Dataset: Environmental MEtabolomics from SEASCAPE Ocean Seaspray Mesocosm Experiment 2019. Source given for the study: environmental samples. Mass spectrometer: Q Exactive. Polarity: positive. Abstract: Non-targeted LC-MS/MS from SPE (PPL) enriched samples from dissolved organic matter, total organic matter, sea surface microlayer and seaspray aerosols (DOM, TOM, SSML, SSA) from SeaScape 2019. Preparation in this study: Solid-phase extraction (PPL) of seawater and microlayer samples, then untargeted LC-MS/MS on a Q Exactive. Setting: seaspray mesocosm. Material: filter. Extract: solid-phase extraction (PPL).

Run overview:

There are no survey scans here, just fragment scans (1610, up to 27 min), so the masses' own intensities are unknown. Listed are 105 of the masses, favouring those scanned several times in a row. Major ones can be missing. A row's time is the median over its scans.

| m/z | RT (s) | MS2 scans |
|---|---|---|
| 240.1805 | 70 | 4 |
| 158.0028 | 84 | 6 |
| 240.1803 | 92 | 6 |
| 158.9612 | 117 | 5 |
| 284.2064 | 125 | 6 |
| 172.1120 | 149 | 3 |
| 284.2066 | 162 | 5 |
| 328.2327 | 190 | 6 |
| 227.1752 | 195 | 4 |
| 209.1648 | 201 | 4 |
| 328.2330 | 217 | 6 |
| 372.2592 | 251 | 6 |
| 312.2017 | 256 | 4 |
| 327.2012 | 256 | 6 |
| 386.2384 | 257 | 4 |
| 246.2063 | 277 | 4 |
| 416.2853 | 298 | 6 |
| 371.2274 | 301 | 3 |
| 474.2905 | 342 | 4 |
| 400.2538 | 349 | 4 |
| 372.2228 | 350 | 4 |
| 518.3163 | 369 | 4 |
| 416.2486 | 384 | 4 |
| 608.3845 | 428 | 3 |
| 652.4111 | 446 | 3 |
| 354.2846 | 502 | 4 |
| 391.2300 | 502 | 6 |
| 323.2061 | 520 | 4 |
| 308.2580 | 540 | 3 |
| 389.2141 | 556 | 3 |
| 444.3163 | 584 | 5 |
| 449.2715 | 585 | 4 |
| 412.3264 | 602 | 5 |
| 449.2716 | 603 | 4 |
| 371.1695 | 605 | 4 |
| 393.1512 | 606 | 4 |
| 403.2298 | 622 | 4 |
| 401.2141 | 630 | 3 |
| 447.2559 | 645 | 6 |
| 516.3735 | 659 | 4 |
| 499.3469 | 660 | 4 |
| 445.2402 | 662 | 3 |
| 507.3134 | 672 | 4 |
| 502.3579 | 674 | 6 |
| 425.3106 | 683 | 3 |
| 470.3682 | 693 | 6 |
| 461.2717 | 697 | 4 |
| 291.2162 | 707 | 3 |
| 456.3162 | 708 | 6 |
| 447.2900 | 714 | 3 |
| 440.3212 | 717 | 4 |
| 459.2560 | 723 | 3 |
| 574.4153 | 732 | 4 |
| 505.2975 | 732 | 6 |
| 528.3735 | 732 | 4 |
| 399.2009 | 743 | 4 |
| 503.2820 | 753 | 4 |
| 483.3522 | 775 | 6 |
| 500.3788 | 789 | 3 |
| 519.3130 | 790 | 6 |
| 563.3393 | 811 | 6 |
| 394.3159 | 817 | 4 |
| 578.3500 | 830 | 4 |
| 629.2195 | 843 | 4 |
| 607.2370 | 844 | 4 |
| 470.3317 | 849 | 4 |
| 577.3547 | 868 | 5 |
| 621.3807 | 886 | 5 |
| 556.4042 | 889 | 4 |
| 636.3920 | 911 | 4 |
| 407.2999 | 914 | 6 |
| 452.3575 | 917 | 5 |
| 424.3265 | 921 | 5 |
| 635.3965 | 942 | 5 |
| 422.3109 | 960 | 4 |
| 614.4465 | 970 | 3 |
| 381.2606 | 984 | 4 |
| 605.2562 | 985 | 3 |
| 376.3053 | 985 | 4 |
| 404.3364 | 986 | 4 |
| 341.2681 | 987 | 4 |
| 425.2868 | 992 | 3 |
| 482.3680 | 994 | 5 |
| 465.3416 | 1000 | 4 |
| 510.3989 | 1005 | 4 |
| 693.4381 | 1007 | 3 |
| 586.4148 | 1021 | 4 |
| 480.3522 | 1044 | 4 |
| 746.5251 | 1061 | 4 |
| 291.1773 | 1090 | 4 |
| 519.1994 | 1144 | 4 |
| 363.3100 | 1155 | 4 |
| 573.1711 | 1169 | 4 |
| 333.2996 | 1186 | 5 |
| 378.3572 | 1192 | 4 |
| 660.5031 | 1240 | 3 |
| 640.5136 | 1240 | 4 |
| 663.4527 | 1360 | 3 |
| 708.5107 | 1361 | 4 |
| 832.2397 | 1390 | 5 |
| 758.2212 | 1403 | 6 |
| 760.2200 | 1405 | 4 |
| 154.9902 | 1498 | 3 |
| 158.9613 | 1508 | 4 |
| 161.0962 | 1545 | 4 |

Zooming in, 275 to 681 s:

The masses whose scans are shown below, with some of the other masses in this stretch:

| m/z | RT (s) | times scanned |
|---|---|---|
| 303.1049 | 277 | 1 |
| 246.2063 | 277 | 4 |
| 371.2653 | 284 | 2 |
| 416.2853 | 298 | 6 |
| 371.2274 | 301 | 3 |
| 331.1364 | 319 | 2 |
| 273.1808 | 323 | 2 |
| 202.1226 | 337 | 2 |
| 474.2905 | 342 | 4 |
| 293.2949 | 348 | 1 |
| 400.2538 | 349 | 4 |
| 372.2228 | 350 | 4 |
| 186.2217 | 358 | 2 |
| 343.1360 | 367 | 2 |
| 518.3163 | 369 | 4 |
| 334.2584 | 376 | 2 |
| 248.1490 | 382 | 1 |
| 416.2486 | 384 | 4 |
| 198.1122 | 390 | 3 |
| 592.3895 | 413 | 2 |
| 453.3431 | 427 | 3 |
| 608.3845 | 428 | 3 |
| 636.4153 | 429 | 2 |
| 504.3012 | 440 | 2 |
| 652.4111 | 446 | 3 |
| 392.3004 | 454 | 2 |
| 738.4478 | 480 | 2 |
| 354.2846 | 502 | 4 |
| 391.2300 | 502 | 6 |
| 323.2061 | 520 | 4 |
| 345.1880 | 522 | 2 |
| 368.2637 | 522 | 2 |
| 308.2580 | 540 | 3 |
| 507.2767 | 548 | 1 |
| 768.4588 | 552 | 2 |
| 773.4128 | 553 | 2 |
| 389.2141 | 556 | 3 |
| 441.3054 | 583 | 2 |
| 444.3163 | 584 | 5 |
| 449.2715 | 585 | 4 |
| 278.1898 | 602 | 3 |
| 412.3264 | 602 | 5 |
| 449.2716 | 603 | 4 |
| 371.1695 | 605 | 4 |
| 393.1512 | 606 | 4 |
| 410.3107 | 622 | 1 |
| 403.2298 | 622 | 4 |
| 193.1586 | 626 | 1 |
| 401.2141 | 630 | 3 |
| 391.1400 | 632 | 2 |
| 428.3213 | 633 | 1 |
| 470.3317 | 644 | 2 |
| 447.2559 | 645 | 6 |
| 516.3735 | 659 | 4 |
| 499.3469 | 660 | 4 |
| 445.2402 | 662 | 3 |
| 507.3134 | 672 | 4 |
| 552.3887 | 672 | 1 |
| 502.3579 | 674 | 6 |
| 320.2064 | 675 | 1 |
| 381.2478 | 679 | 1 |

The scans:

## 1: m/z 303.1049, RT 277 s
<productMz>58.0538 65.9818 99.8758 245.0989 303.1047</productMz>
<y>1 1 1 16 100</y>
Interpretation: Best ion formula, uncertain: C11H20NaO8+. (p = 0.64).
Annotated peaks:
  245.0989: C9H18NaO6+
  303.1047: C11H20NaO8+ precursor

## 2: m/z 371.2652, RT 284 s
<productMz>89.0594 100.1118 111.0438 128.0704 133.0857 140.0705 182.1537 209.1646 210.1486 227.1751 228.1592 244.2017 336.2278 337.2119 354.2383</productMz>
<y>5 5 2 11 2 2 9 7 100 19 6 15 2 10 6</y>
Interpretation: Likely N'-[6-[(6-amino-6-oxohexanoyl)amino]hexyl]hexanediamide, NC(=O)CCCCC(=O)NCCCCCCNC(=O)CCCCC(N)=O (C18H34N4O4, [M+H]+). (p = 0.76).
Ranked candidates for C18H34N4O4 [M+H]+:
  0.76 N'-[6-[(6-amino-6-oxohexanoyl)amino]hexyl]hexanediamide, NC(=O)CCCCC(=O)NCCCCCCNC(=O)CCCCC(N)=O
  0.24 not listed
Annotated peaks:
  100.1118: C6H14N+
  128.0704: C6H10NO2+ (*C(=O)CCCCC(N)=O)
  182.1537: C11H20NO+
  209.1646: C12H21N2O+
  210.1486: C12H20NO2+
  227.1751: C12H23N2O2+ (*CCCCCCNC(=O)CCCCC(N)=O)
  228.1592: C12H22NO3+
  244.2017: C12H26N3O2+ (*NCCCCCCNC(=O)CCCCC(N)=O)
  354.2383: C18H32N3O4+

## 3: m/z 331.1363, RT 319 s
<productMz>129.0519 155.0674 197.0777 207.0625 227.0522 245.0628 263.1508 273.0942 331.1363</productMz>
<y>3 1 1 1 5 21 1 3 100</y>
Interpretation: C13H24NaO8+; most likely C13H24O8 as [M+Na]+. No structure assigned. (p = 0.96).
Annotated peaks:
  129.0519: C4H10NaO3+
  227.0522: C8H12NaO6+
  245.0628: C8H14NaO7+
  273.0942: C10H18NaO7+
  331.1363: C13H24NaO8+ precursor

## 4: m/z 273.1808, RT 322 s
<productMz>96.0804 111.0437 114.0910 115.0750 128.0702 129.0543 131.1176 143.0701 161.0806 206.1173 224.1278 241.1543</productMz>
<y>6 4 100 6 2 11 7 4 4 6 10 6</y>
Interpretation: C13H25N2O4+; most likely C13H24N2O4 as [M+H]+. No structure assigned. (p = 0.99). Likely class: Fatty Acyls.
Ranked candidates for C13H24N2O4 [M+H]+:
  0.07 NC(=O)CCCCCNC(=O)CCCCCC(=O)O (in silico)
  0.05 COC(=O)CCCCC(=O)NCCCCCC(N)=O (in silico)
  0.88 not listed
Annotated peaks:
  96.0804: C6H10N+
  111.0437: C6H7O2+
  114.0910: C6H12NO+
  115.0750: C6H11O2+
  129.0543: C6H9O3+
  131.1176: C6H15N2O+
  206.1173: C12H16NO2+
  224.1278: C12H18NO3+
  241.1543: C12H21N2O3+

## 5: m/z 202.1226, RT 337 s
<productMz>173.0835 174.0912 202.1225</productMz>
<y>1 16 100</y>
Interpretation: Composition C13H16NO+; not identified further. (p = 0.99).
Ranked candidates for C13H15NO [M+H]+:
  0.26 6-ethoxy-2,4-dimethylquinoline, CCOc1ccc2nc(C)cc(C)c2c1
  0.74 not listed
Annotated peaks:
  174.0912: C11H12NO+
  202.1225: C13H16NO+ precursor

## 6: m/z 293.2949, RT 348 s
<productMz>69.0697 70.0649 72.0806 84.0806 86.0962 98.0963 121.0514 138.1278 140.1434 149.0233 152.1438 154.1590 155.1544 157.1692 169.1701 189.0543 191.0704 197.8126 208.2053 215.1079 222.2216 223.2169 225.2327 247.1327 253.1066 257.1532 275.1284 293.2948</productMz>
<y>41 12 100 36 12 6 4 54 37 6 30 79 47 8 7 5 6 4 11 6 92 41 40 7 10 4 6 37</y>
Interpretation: Composition C19H37N2+; not identified further. (p = 0.99).
Annotated peaks:
  69.0697: C5H9+
  70.0649: C4H8N+
  72.0806: C4H10N+
  84.0806: C5H10N+
  86.0962: C5H12N+
  98.0963: C6H12N+
  138.1278: C9H16N+
  140.1434: C9H18N+
  152.1438: C10H18N+
  154.1590: C10H20N+
  155.1544: C9H19N2+
  157.1692: C9H21N2+
  169.1701: C10H21N2+
  208.2053: C14H26N+
  222.2216: C15H28N+
  223.2169: C14H27N2+
  225.2327: C14H29N2+
  293.2948: C19H37N2+ precursor

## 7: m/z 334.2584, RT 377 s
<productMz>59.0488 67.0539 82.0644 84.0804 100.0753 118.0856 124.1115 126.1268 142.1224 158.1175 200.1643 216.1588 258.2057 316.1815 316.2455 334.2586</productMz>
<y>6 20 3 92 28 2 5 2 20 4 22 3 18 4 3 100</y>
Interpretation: C17H36NO5+; most likely C17H35NO5 as [M+H]+. No structure assigned. (p = 0.71).
Annotated peaks:
  59.0488: C3H7O+
  67.0539: C5H7+
  84.0804: C5H10N+
  100.0753: C5H10NO+
  124.1115: C8H14N+
  142.1224: C8H16NO+
  158.1175: C8H16NO2+
  200.1643: C11H22NO2+
  258.2057: C14H28NO3+
  334.2586: C17H36NO5+ precursor

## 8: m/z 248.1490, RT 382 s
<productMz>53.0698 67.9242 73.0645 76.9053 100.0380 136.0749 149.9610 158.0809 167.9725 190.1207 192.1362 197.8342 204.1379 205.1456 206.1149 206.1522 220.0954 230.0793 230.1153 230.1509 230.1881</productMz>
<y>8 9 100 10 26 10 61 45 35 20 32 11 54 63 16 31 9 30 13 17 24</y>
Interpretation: Best ion formula, uncertain: C11H22NO5+. Another ion of the same compound would help confirm this.

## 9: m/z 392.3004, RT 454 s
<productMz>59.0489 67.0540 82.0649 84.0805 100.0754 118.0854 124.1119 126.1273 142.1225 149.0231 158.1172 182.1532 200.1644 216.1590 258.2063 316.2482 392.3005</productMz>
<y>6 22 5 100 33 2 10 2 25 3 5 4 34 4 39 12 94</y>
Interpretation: Best ion formula, uncertain: C20H42NO6+. (p = 0.68).
Annotated peaks:
  59.0489: C3H7O+
  67.0540: C5H7+
  82.0649: C5H8N+
  84.0805: C5H10N+
  100.0754: C5H10NO+
  124.1119: C8H14N+
  142.1225: C8H16NO+
  158.1172: C8H16NO2+
  182.1532: C11H20NO+
  200.1644: C11H22NO2+
  258.2063: C14H28NO3+
  316.2482: C17H34NO4+
  392.3005: C20H42NO6+ precursor

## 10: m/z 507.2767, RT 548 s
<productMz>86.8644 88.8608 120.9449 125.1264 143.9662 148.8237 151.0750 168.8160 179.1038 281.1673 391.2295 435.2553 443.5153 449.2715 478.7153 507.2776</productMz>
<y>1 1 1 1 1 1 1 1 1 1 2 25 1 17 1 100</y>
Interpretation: Formula candidates: C22H44NaO11+, score 0.29; C28H43O6S+, score 0.15. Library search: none.

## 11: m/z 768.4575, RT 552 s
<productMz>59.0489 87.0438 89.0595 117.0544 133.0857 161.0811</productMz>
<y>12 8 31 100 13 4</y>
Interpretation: [M+NH4]+ of C33H66O18; best candidate, uncertain: COC(=O)COCCOCCOCCOCCOCCOCCOCCOCCOCCOCCOCCOCCOCCOCCOCCO. (p = 0.52).
Ranked candidates for C33H66O18 [M+NH4]+:
  0.52 COC(=O)COCCOCCOCCOCCOCCOCCOCCOCCOCCOCCOCCOCCOCCOCCOCCO
  0.09 O=C(O)CCOCCOCCOCCOCCOCCOCCOCCOCCOCCOCCOCCOCCOCCOCCOCCO
  0.39 not listed
Annotated peaks:
  59.0489: C3H7O+
  87.0438: C4H7O2+
  89.0595: C4H9O2+
  117.0544: C5H9O3+
  133.0857: C6H13O3+

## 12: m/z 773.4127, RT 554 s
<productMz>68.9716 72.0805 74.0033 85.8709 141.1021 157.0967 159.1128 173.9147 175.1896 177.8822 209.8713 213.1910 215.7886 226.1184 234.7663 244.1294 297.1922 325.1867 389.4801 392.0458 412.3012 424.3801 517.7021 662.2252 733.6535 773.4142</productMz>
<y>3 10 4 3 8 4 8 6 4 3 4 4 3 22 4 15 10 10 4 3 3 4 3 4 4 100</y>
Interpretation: Comes out with scan 11, and together they fit one molecule, C33H66O18, as [M+NH4]+ there and [M+Na]+ here. So this ion is probably C33H66NaO18+.

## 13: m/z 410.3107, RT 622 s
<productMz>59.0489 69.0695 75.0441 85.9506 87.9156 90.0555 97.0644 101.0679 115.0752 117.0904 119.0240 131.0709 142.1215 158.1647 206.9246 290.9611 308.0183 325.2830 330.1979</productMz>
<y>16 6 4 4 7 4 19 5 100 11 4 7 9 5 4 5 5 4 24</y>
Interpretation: Formula candidates: C20H44NO7+, score 0.67. Under C20H44NO7+: peaks explained: 131.0709 C6H11O3+, 117.0904 C6H13O2+, 115.0752 C6H11O2+, 97.0644 C6H9O+, 69.0695 C5H9+, 59.0489 C3H7O+. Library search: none.

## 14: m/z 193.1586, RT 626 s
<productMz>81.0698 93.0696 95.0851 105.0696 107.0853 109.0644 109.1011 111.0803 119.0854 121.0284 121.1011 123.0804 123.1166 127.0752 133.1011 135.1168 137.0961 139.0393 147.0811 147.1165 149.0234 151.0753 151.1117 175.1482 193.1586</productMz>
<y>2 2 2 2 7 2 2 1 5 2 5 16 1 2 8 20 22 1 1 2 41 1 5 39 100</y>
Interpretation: C13H21O+; most likely C13H20O as [M+H]+. No structure assigned. (p = 0.80).
Ranked candidates for C13H20O [M+H]+:
  0.26 beta-ionone, CC(=O)C=CC1=C(C)CCCC1(C)C
  0.74 not listed
Annotated peaks:
  81.0698: C6H9+
  95.0851: C7H11+
  105.0696: C8H9+
  107.0853: C8H11+
  109.0644: C7H9O+
  109.1011: C8H13+
  119.0854: C9H11+
  121.1011: C9H13+
  123.0804: C8H11O+
  133.1011: C10H13+
  135.1168: C10H15+
  137.0961: C9H13O+
  147.1165: C11H15+
  151.1117: C10H15O+
  175.1482: C13H19+
  193.1586: C13H21O+ precursor

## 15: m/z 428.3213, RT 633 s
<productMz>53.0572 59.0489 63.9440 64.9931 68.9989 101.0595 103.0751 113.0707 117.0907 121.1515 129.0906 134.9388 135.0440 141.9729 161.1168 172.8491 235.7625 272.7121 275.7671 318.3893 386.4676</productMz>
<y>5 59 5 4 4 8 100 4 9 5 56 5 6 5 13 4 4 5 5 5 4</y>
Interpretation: C20H46NO8+; most likely C20H42O8 as [M+NH4]+. No structure assigned. (p = 0.91).
Ranked candidates for C20H42O8 [M+NH4]+:
  0.13 CC(O)COC(C)COC(C)COC(C)COC(C)COC(C)COCCO (in silico)
  0.04 CC(CO)OCC(C)OCC(C)OCC(C)OCC(C)OCC(C)OCCO (in silico)
  0.83 not listed
Annotated peaks:
  59.0489: C3H7O+
  101.0595: C5H9O2+
  103.0751: C5H11O2+
  117.0907: C6H13O2+
  129.0906: C7H13O2+
  135.0440: C8H7O2+
  161.1168: C8H17O3+

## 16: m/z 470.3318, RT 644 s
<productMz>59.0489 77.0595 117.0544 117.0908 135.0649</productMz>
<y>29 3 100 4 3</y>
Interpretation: C22H48NO9+; most likely C22H44O9 as [M+NH4]+. No structure assigned. (p = 0.93).
Annotated peaks:
  59.0489: C3H7O+
  117.0544: C5H9O3+
  117.0908: C6H13O2+

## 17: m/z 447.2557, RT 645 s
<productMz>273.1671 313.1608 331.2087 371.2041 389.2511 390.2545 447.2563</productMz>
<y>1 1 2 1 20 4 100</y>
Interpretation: C20H40NaO9+; most likely C20H40O9 as [M+Na]+. No structure assigned. (p = 0.99).
Ranked candidates for C20H40O9 [M+Na]+:
  0.13 CC(O)COC(C)COC(C)COC(C)COC(C)COC(C)COCC(=O)O (in silico)
  0.05 CC(CO)OCC(C)OCC(C)OCC(C)OCC(C)OCC(C)OCC(=O)O (in silico)
  0.03 O=C(O)COCCCOCCCOCCCOCCCOCCCOCCCO (in silico)
  0.79 not listed
Annotated peaks:
  273.1671: C12H26NaO5+
  331.2087: C15H32NaO6+
  371.2041: C17H32NaO7+
  389.2511: C18H38NaO7+
  447.2563: C20H40NaO9+ precursor

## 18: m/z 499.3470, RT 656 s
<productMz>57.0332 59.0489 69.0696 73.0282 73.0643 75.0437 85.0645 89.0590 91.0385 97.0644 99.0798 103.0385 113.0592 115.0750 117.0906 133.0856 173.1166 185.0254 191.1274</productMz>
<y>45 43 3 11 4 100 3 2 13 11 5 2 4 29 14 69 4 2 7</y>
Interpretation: Composition C24H51O10+; not identified further. (p = 0.97).
Annotated peaks:
  57.0332: C3H5O+
  59.0489: C3H7O+
  73.0282: C3H5O2+
  73.0643: C4H9O+
  75.0437: C3H7O2+
  91.0385: C3H7O3+
  97.0644: C6H9O+
  99.0798: C6H11O+
  113.0592: C6H9O2+
  115.0750: C6H11O2+
  117.0906: C6H13O2+
  133.0856: C6H13O3+
  173.1166: C9H17O3+
  191.1274: C9H19O4+

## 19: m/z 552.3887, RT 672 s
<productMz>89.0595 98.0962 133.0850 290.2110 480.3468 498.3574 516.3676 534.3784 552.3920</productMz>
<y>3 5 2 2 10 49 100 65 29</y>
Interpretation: Composition C31H54NO7+; not identified further. (p = 0.99).
Annotated peaks:
  98.0962: C6H12N+
  480.3468: C31H46NO3+
  498.3574: C31H48NO4+
  516.3676: C31H50NO5+
  534.3784: C31H52NO6+
  552.3920: C31H54NO7+ precursor

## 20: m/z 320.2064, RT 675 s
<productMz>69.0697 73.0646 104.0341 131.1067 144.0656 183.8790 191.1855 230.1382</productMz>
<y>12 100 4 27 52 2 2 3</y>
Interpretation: Best ion formula, uncertain: C15H30NO6+. (p = 0.61).
Annotated peaks:
  69.0697: C5H9+
  73.0646: C4H9O+
  104.0341: C3H6NO3+
  131.1067: C7H15O2+
  144.0656: C6H10NO3+

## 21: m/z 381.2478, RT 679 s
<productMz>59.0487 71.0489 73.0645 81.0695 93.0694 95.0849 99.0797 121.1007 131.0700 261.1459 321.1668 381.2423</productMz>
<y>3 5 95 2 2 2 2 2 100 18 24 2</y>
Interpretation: Formula candidates: C18H37O8+, score 0.60. If right, neutral C18H36O8, [M+H]+. Under C18H37O8+: assigned ions: 131.0700 C6H11O3+, 73.0645 C4H9O+, 71.0489 C4H7O+. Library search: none.

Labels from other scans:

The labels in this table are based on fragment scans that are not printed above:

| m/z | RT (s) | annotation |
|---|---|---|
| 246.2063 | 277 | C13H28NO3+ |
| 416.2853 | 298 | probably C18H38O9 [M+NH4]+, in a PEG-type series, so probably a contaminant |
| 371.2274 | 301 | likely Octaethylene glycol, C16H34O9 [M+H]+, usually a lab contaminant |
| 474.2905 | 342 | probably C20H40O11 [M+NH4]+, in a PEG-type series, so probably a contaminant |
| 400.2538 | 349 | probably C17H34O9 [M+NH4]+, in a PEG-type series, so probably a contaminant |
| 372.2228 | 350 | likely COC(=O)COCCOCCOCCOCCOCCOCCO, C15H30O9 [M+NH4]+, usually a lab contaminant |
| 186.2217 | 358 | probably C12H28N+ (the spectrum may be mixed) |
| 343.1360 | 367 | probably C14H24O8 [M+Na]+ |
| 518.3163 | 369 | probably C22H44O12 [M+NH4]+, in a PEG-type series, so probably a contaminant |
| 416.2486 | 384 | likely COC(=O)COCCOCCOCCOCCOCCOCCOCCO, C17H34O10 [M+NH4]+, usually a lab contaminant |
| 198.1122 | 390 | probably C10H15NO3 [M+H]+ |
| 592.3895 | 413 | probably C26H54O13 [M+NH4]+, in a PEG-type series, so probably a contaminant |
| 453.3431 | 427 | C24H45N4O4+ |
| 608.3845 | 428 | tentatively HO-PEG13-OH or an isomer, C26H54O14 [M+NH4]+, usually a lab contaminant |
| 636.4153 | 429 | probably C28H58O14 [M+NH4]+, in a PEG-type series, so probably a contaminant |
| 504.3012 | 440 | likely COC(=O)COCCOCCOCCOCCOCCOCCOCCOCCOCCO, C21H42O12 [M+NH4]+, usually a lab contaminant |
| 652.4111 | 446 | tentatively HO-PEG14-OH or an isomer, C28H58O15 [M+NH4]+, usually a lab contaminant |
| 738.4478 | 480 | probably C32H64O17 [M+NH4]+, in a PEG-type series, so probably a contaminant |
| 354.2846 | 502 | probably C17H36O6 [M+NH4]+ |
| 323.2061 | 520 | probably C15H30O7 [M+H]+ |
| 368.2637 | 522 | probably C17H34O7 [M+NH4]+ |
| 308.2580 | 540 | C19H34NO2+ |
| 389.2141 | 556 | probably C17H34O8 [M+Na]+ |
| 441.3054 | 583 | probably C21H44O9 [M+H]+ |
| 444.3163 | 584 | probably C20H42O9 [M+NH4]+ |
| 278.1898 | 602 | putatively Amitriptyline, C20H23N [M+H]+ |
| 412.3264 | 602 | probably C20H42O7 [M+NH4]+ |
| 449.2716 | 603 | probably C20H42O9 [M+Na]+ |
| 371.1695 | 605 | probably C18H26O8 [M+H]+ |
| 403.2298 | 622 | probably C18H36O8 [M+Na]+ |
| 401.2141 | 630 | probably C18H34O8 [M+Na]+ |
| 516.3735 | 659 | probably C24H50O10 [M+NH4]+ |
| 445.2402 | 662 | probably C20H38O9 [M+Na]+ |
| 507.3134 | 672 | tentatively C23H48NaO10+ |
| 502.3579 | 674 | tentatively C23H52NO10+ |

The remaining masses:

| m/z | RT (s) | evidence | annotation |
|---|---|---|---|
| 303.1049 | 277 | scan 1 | tentatively C11H20NaO8+ |
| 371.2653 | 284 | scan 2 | likely N'-[6-[(6-amino-6-oxohexanoyl)amino]hexyl]hexanediamide, C18H34N4O4 [M+H]+, usually a lab contaminant |
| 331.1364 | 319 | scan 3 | probably C13H24O8 [M+Na]+ |
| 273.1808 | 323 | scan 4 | probably C13H24N2O4 [M+H]+ |
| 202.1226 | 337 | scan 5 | C13H16NO+ |
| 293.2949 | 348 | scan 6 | C19H37N2+ |
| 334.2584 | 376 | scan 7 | probably C17H35NO5 [M+H]+ |
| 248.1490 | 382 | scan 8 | tentatively C11H22NO5+ |
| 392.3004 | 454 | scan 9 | tentatively C20H42NO6+ |
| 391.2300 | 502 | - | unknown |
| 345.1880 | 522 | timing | probably [M+Na]+ of the molecule that gives 323.2061 (C15H30O7) |
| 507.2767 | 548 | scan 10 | unknown |
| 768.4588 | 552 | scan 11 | tentatively COC(=O)COCCOCCOCCOCCOCCOCCOCCOCCOCCOCCOCCOCCOCCOCCOCCO, C33H66O18 [M+NH4]+, usually a lab contaminant |
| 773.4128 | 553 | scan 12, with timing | probably [M+Na]+ of the molecule that gives 768.4588 (C33H66O18), usually a lab contaminant |
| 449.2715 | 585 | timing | probably [M+Na]+ of the molecule that gives 444.3163 (C20H42O9) |
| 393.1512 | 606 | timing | probably [M+Na]+ of the molecule that gives 371.1695 (C18H26O8) |
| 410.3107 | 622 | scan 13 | unknown |
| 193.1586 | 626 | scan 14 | probably C13H20O [M+H]+ |
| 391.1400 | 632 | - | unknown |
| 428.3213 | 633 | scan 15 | probably C20H42O8 [M+NH4]+ |
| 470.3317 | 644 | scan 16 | probably C22H44O9 [M+NH4]+ |
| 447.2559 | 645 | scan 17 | probably C20H40O9 [M+Na]+ |
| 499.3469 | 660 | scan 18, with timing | probably [M+H]+ of the molecule that gives 516.3735 (C24H50O10) |
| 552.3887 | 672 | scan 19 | C31H54NO7+ |
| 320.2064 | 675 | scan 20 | tentatively C15H30NO6+ |
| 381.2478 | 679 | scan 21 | unknown |

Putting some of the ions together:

- At 520 s, 2 masses probably come from one molecule, C15H30O7: 323.2061 [M+H]+ and 345.1880 [M+Na]+.
- At 552 s, 2 masses probably come from one molecule, tentatively COC(=O)COCCOCCOCCOCCOCCOCCOCCOCCOCCOCCOCCOCCOCCOCCOCCO (C33H66O18), usually a lab contaminant: 768.4588 [M+NH4]+ and 773.4128 [M+Na]+.
- At 584 s, 2 masses probably come from one molecule, C20H42O9: 444.3163 [M+NH4]+ and 449.2715 [M+Na]+.
- At 605 s, 2 masses probably come from one molecule, C18H26O8: 371.1695 [M+H]+ and 393.1512 [M+Na]+.
- At 659 s, 2 masses probably come from one molecule, C24H50O10: 516.3735 [M+NH4]+ and 499.3469 [M+H]+.